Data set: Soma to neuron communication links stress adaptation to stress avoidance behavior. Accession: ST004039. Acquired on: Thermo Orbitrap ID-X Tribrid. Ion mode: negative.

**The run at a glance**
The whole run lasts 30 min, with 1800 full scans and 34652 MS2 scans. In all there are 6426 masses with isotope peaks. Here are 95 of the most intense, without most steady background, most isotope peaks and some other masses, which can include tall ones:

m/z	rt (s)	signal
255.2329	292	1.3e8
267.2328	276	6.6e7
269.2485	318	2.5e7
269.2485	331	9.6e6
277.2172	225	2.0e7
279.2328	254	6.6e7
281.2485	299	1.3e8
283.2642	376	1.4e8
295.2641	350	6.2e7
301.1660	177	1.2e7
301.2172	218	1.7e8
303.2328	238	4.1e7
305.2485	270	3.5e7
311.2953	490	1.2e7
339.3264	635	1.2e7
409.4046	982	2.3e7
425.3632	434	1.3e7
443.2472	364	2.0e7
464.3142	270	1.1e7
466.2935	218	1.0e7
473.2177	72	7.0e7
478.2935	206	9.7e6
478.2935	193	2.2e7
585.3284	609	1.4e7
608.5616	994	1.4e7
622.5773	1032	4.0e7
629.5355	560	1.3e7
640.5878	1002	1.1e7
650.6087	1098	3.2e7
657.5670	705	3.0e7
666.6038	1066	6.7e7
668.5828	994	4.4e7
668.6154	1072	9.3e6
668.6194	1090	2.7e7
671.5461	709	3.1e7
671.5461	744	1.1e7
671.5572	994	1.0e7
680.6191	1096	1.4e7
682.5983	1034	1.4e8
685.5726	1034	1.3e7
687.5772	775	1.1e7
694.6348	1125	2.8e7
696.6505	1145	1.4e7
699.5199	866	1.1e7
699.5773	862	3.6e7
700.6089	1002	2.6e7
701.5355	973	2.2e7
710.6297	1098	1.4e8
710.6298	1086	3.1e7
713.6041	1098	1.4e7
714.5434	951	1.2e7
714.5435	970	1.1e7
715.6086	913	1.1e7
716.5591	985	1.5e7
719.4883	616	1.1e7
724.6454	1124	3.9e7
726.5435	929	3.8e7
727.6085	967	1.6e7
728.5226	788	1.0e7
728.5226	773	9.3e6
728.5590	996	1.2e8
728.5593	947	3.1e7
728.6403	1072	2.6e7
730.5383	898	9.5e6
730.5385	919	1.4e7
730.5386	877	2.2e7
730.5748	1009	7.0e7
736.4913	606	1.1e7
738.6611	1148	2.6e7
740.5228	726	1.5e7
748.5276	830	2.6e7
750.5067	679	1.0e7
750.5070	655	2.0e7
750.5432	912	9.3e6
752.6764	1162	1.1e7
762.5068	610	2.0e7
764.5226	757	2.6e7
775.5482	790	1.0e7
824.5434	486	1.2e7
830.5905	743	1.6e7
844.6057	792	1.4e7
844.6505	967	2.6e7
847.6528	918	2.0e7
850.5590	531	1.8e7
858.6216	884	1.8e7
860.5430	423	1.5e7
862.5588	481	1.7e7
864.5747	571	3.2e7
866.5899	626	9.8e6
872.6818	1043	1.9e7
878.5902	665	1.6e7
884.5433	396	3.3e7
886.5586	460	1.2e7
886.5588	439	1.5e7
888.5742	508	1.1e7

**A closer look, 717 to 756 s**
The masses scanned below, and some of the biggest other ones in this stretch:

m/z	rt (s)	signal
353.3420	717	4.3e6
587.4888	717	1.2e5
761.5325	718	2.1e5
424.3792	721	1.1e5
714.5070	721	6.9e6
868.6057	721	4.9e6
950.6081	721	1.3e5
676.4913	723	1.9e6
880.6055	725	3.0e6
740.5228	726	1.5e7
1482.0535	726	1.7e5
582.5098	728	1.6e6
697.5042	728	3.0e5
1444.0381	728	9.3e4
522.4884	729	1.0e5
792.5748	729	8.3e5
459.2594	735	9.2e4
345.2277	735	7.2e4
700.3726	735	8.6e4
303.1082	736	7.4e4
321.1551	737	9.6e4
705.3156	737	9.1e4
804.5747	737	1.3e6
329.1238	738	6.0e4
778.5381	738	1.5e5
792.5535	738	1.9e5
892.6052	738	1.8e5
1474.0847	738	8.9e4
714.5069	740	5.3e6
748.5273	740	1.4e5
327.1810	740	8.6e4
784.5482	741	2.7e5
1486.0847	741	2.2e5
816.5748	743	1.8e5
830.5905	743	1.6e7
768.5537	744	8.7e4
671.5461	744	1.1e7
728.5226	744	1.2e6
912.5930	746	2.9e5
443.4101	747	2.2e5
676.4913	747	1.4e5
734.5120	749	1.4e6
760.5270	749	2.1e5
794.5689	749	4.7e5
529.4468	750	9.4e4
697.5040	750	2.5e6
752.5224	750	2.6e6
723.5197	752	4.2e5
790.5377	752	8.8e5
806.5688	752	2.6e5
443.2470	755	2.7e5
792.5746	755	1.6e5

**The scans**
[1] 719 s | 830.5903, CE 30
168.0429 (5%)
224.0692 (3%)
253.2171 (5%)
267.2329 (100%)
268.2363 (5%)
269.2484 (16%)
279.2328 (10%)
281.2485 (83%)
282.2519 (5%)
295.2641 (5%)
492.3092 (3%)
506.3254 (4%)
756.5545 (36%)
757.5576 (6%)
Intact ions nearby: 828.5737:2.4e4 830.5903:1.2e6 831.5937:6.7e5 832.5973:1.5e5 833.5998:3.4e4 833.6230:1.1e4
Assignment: PC 17:1_18:1, C43H82NO8P, [M+CH3COO]-; phosphatidylcholine by its class-specific fragments. Chain lengths come from the fragments; sn-positions and double-bond positions are open.
Peak assignments: 756.5545 = C42H79NO8P- | 506.3254 = C25H49NO7P- | 295.2641 = C19H35O2- | 281.2485 = C18H33O2- | 279.2328 = C18H31O2- | 269.2484 = C17H33O2- | 267.2329 = C17H31O2- | 253.2171 = C16H29O2- | 168.0429 = C4H11NO4P-

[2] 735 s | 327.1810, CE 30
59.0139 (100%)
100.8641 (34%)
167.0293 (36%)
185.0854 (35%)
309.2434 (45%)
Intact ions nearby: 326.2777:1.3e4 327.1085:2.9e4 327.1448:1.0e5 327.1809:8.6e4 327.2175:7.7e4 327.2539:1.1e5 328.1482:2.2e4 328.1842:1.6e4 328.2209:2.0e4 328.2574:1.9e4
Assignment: Ion formula probably C17H27O6-. This scan alone may not settle the call. The spectrum may be mixed.

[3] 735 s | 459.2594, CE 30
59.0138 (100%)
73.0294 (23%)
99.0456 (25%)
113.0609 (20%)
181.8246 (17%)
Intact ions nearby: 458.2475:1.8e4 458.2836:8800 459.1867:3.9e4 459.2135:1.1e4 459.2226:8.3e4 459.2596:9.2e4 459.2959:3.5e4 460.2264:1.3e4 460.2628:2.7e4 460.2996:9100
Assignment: Ion formula probably C23H39O9-. The spectrum may be mixed.
Peak assignments: 113.0609 = C6H9O2- | 99.0456 = C5H7O2- | 73.0294 = C3H5O2- | 59.0138 = C2H3O2-

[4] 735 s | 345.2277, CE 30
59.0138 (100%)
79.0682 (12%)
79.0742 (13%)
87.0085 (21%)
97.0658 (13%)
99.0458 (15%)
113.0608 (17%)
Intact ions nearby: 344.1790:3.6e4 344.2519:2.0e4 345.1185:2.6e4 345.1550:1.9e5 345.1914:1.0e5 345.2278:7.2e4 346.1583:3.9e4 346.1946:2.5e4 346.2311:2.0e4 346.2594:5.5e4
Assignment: Ion formula probably C18H33O6-. The spectrum may be mixed.
Peak assignments: 113.0608 = C6H9O2- | 99.0458 = C5H7O2- | 97.0658 = C6H9O- | 87.0085 = C3H3O3- | 59.0138 = C2H3O2-

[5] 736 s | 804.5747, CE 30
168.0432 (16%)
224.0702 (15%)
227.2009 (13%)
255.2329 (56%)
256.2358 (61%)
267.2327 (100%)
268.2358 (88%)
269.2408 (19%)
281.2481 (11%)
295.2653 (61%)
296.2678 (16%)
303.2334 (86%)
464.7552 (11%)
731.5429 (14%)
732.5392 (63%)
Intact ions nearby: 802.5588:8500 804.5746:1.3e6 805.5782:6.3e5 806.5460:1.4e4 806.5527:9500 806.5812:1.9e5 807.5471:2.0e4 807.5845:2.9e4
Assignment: Ion C43H83NO10P-, likely [M+HCOO]- of C42H82NO8P; structure open.

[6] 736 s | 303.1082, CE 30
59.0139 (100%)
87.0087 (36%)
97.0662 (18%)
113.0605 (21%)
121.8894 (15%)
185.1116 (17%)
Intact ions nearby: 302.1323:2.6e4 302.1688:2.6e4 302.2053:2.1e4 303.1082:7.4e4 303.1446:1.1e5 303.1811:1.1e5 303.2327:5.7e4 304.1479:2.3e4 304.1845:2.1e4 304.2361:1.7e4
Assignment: The ion is C13H19O8-.
Peak assignments: 113.0605 = C6H9O2- | 97.0662 = C6H9O- | 87.0087 = C3H3O3- | 59.0139 = C2H3O2-

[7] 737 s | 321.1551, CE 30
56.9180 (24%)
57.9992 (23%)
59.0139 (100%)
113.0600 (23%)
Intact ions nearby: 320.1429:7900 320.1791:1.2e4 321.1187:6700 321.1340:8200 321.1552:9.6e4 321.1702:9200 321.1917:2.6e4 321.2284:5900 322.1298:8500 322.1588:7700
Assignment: The ion is C14H25O8-.
Peak assignments: 113.0600 = C6H9O2- | 59.0139 = C2H3O2-

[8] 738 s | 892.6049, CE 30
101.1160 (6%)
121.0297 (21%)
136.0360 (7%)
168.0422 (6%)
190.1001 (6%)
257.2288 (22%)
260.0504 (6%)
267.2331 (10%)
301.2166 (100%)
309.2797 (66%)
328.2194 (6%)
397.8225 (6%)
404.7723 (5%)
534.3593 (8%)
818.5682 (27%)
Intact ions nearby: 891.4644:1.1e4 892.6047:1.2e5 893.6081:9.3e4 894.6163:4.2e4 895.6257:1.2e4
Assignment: [M+CH3COO]- of PC 20:1_20:5, C48H84NO8P (rule-based lipid annotation). Chain lengths come from the fragments; sn-positions and double-bond positions are open.
Peak assignments: 818.5682 = C47H81NO8P- | 309.2797 = C20H37O2- | 301.2166 = C20H29O2- | 267.2331 = C17H31O2- | 168.0422 = C4H11NO4P- | 121.0297 = C7H5O2-

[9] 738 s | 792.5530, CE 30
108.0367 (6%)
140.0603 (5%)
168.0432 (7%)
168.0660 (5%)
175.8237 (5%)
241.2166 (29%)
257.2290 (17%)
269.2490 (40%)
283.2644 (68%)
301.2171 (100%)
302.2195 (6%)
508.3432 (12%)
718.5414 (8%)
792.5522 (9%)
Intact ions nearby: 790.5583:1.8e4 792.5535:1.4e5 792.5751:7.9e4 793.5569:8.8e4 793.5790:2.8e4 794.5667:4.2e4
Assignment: Ion C45H79NO8P-, likely [M-H]- of C45H80NO8P; structure open.
Peak assignments: 792.5522 = C45H79NO8P- precursor | 301.2171 = C20H29O2- | 283.2644 = C18H35O2- | 269.2490 = C17H33O2- | 241.2166 = C15H29O2- | 168.0660 = C8H10NO3- | 168.0432 = C4H11NO4P-

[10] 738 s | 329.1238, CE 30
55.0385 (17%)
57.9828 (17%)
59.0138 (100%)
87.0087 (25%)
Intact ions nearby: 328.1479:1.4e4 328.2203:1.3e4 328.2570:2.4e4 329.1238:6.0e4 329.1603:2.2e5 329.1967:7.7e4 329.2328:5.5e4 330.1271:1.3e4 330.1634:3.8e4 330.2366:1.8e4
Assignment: The ion is C15H21O8-.
Peak assignments: 87.0087 = C3H3O3- | 59.0138 = C2H3O2-

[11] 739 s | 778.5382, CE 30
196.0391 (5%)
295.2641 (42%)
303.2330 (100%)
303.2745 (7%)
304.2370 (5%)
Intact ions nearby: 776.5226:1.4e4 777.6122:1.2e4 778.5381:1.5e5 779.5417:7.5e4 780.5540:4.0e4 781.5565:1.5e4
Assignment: [M-H]- of PE 19:1_20:4, C44H78NO8P (rule-based lipid annotation).
Peak assignments: 303.2330 = C20H31O2- | 295.2641 = C19H35O2-

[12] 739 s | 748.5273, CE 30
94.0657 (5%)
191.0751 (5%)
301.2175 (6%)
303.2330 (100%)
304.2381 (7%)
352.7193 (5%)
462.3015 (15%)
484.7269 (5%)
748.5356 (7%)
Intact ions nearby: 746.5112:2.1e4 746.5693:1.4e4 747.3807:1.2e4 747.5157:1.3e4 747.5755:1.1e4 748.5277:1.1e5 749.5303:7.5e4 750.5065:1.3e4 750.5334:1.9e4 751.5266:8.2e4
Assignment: The ion is C43H75NO7P-. Likely class: Glycerophospholipids.
Peak assignments: 748.5356 = C43H75NO7P- precursor | 303.2330 = C20H31O2- | 301.2175 = C20H29O2- | 94.0657 = C6H8N-

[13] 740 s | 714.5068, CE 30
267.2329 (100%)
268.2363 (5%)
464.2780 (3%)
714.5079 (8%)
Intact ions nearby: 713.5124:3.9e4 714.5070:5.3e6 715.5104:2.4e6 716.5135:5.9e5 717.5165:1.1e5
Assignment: phosphatidylethanolamine; PE 17:1_17:1; C39H74NO8P; [M-H]-.
Peak assignments: 714.5079 = C39H73NO8P- precursor | 267.2329 = C17H31O2-

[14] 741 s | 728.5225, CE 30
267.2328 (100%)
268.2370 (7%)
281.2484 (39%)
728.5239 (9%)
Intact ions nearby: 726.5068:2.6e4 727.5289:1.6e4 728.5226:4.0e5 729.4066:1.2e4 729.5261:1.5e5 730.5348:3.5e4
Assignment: Lipid: PE 17:1_18:1 (C40H76NO8P, [M-H]-).
Peak assignments: 728.5239 = C40H75NO8P- precursor | 281.2484 = C18H33O2- | 267.2328 = C17H31O2-

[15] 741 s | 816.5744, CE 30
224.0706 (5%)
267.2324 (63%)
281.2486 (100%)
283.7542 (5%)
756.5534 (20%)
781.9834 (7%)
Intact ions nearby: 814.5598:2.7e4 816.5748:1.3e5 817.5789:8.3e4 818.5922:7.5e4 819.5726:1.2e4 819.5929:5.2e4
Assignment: The fragments point to phosphatidylcholine: PC 17:1_18:1, C43H82NO8P, [M+HCOO]-. Chain lengths come from the fragments; sn-positions and double-bond positions are open.
Peak assignments: 756.5534 = C42H79NO8P- | 281.2486 = C18H33O2- | 267.2324 = C17H31O2-

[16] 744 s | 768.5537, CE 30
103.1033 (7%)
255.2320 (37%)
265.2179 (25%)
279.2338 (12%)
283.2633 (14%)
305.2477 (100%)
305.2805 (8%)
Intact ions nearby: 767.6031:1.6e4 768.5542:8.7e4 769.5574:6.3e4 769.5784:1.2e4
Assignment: Ion C43H79NO8P-, likely [M-H]- of C43H80NO8P; structure open.
Peak assignments: 305.2477 = C20H33O2- | 283.2633 = C18H35O2- | 265.2179 = C17H29O2- | 255.2320 = C16H31O2-
Candidates for C43H80NO8P [M-H]-, with the chance of each: PE-NMe2(16:0/20:3(5Z,8Z,11Z)), CCCCCCCCC=CCC=CCC=CCCCC(=O)OC(COC(=O)CCCCCCCCCCCCCCC)COP(=O)(O)OCCN(C)C (28%) | PE-NMe2(20:3(8Z,11Z,14Z)/16:0), CCCCCC=CCC=CCC=CCCCCCCC(=O)OCC(COP(=O)(O)OCCN(C)C)OC(=O)CCCCCCCCCCCCCCC (12%) | PE-NMe2(18:3(6Z,9Z,12Z)/18:0), CCCCCC=CCC=CCC=CCCCCC(=O)OCC(COP(=O)(O)OCCN(C)C)OC(=O)CCCCCCCCCCCCCCCCC (4%) | not listed (56%)

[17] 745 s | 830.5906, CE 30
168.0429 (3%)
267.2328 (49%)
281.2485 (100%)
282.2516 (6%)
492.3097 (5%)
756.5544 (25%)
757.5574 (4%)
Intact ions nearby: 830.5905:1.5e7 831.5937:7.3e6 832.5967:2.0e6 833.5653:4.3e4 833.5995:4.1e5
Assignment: Lipid: PC 17:1_18:1 (C43H82NO8P, [M+CH3COO]-).
Peak assignments: 756.5544 = C42H79NO8P- | 492.3097 = C24H47NO7P- | 281.2485 = C18H33O2- | 267.2328 = C17H31O2-

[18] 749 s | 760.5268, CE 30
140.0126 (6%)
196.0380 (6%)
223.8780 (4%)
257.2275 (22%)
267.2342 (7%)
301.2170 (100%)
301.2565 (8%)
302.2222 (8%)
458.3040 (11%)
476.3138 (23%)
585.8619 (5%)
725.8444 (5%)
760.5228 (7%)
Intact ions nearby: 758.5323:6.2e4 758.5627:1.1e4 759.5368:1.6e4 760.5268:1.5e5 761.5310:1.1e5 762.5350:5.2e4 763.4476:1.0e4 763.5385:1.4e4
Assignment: Ion C44H75NO7P-, likely [M-H]- of C44H76NO7P; structure open.
Peak assignments: 760.5228 = C44H75NO7P- precursor | 476.3138 = C24H47NO6P- | 458.3040 = C24H45NO5P- | 301.2170 = C20H29O2- | 257.2275 = C19H29- | 196.0380 = C5H11NO5P- | 140.0126 = C2H7NO4P-

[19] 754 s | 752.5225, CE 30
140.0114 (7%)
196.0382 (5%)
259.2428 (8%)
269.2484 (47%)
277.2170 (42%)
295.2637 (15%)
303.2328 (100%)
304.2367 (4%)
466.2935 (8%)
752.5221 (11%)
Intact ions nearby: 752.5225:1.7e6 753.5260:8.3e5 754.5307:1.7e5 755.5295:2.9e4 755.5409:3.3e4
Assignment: Fragments are those of a phosphatidylethanolamine. Mass fits PE 17:0_20:4, C42H76NO8P, as [M-H]-.
Peak assignments: 752.5221 = C42H75NO8P- precursor | 466.2935 = C22H45NO7P- | 303.2328 = C20H31O2- | 295.2637 = C19H35O2- | 277.2170 = C18H29O2- | 269.2484 = C17H33O2- | 259.2428 = C19H31- | 196.0382 = C5H11NO5P- | 140.0114 = C2H7NO4P-

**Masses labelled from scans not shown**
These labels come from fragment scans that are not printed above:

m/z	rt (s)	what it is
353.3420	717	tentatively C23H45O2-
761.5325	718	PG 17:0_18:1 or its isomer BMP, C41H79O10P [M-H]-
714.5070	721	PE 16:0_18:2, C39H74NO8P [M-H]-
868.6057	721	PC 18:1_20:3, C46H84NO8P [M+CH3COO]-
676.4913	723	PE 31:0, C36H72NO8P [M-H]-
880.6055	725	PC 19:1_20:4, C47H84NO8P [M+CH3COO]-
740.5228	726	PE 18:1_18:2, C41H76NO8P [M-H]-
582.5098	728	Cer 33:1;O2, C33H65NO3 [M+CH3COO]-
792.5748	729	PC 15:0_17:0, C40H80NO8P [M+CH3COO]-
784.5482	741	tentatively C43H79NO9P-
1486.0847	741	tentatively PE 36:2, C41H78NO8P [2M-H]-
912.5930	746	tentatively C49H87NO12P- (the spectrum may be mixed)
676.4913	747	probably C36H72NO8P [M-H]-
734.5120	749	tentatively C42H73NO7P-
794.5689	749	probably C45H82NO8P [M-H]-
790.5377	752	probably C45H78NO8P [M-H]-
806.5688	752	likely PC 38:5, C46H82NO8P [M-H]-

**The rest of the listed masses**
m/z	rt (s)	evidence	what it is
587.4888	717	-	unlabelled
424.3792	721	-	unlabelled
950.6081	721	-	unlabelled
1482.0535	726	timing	probably [2M-H]- of the molecule that gives 740.5228 (PE 18:1_18:2)
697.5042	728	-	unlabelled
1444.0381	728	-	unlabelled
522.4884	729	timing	probably [M-H]- of the molecule that gives 582.5098 (Cer 33:1;O2)
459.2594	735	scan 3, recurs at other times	tentatively C23H39O9- (the spectrum may be mixed) (perhaps background, or a peak's tail)
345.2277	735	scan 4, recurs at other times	tentatively C18H33O6- (the spectrum may be mixed) (perhaps background, or a peak's tail)
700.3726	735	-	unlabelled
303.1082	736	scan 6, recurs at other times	C13H19O8- (perhaps background, or a peak's tail)
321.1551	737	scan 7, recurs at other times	C14H25O8- (perhaps background, or a peak's tail)
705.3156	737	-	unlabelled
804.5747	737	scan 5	probably C42H82NO8P [M+HCOO]-
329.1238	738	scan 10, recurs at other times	C15H21O8- (perhaps background, or a peak's tail)
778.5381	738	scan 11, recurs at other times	PE 19:1_20:4, C44H78NO8P [M-H]- (perhaps background, or a peak's tail)
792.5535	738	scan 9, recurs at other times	probably C45H80NO8P [M-H]- (perhaps background, or a peak's tail)
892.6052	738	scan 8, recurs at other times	PC 20:1_20:5, C48H84NO8P [M+CH3COO]- (perhaps background, or a peak's tail)
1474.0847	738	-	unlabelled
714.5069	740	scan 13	PE 17:1_17:1, C39H74NO8P [M-H]-
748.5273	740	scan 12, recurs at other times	C43H75NO7P- (perhaps background, or a peak's tail)
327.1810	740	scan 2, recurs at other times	tentatively C17H27O6- (the spectrum may be mixed) (perhaps background, or a peak's tail)
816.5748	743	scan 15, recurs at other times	PC 17:1_18:1, C43H82NO8P [M+HCOO]- (perhaps background, or a peak's tail)
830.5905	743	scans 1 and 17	PC 17:1_18:1, C43H82NO8P [M+CH3COO]-
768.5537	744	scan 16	probably C43H80NO8P [M-H]-
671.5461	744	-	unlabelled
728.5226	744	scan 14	PE 17:1_18:1, C40H76NO8P [M-H]-
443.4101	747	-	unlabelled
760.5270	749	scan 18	probably C44H76NO7P [M-H]-
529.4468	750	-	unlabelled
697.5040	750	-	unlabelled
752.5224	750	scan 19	PE 17:0_20:4, C42H76NO8P [M-H]-
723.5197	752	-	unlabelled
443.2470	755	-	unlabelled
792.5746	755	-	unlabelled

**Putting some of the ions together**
- At 726 s, 2 masses probably come from one molecule, PE 18:1_18:2 (C41H76NO8P): 740.5228 [M-H]- and 1482.0535 [2M-H]-.
- At 728 s, 2 masses probably come from one molecule, Cer 33:1;O2 (C33H65NO3): 582.5098 [M+CH3COO]- and 522.4884 [M-H]-.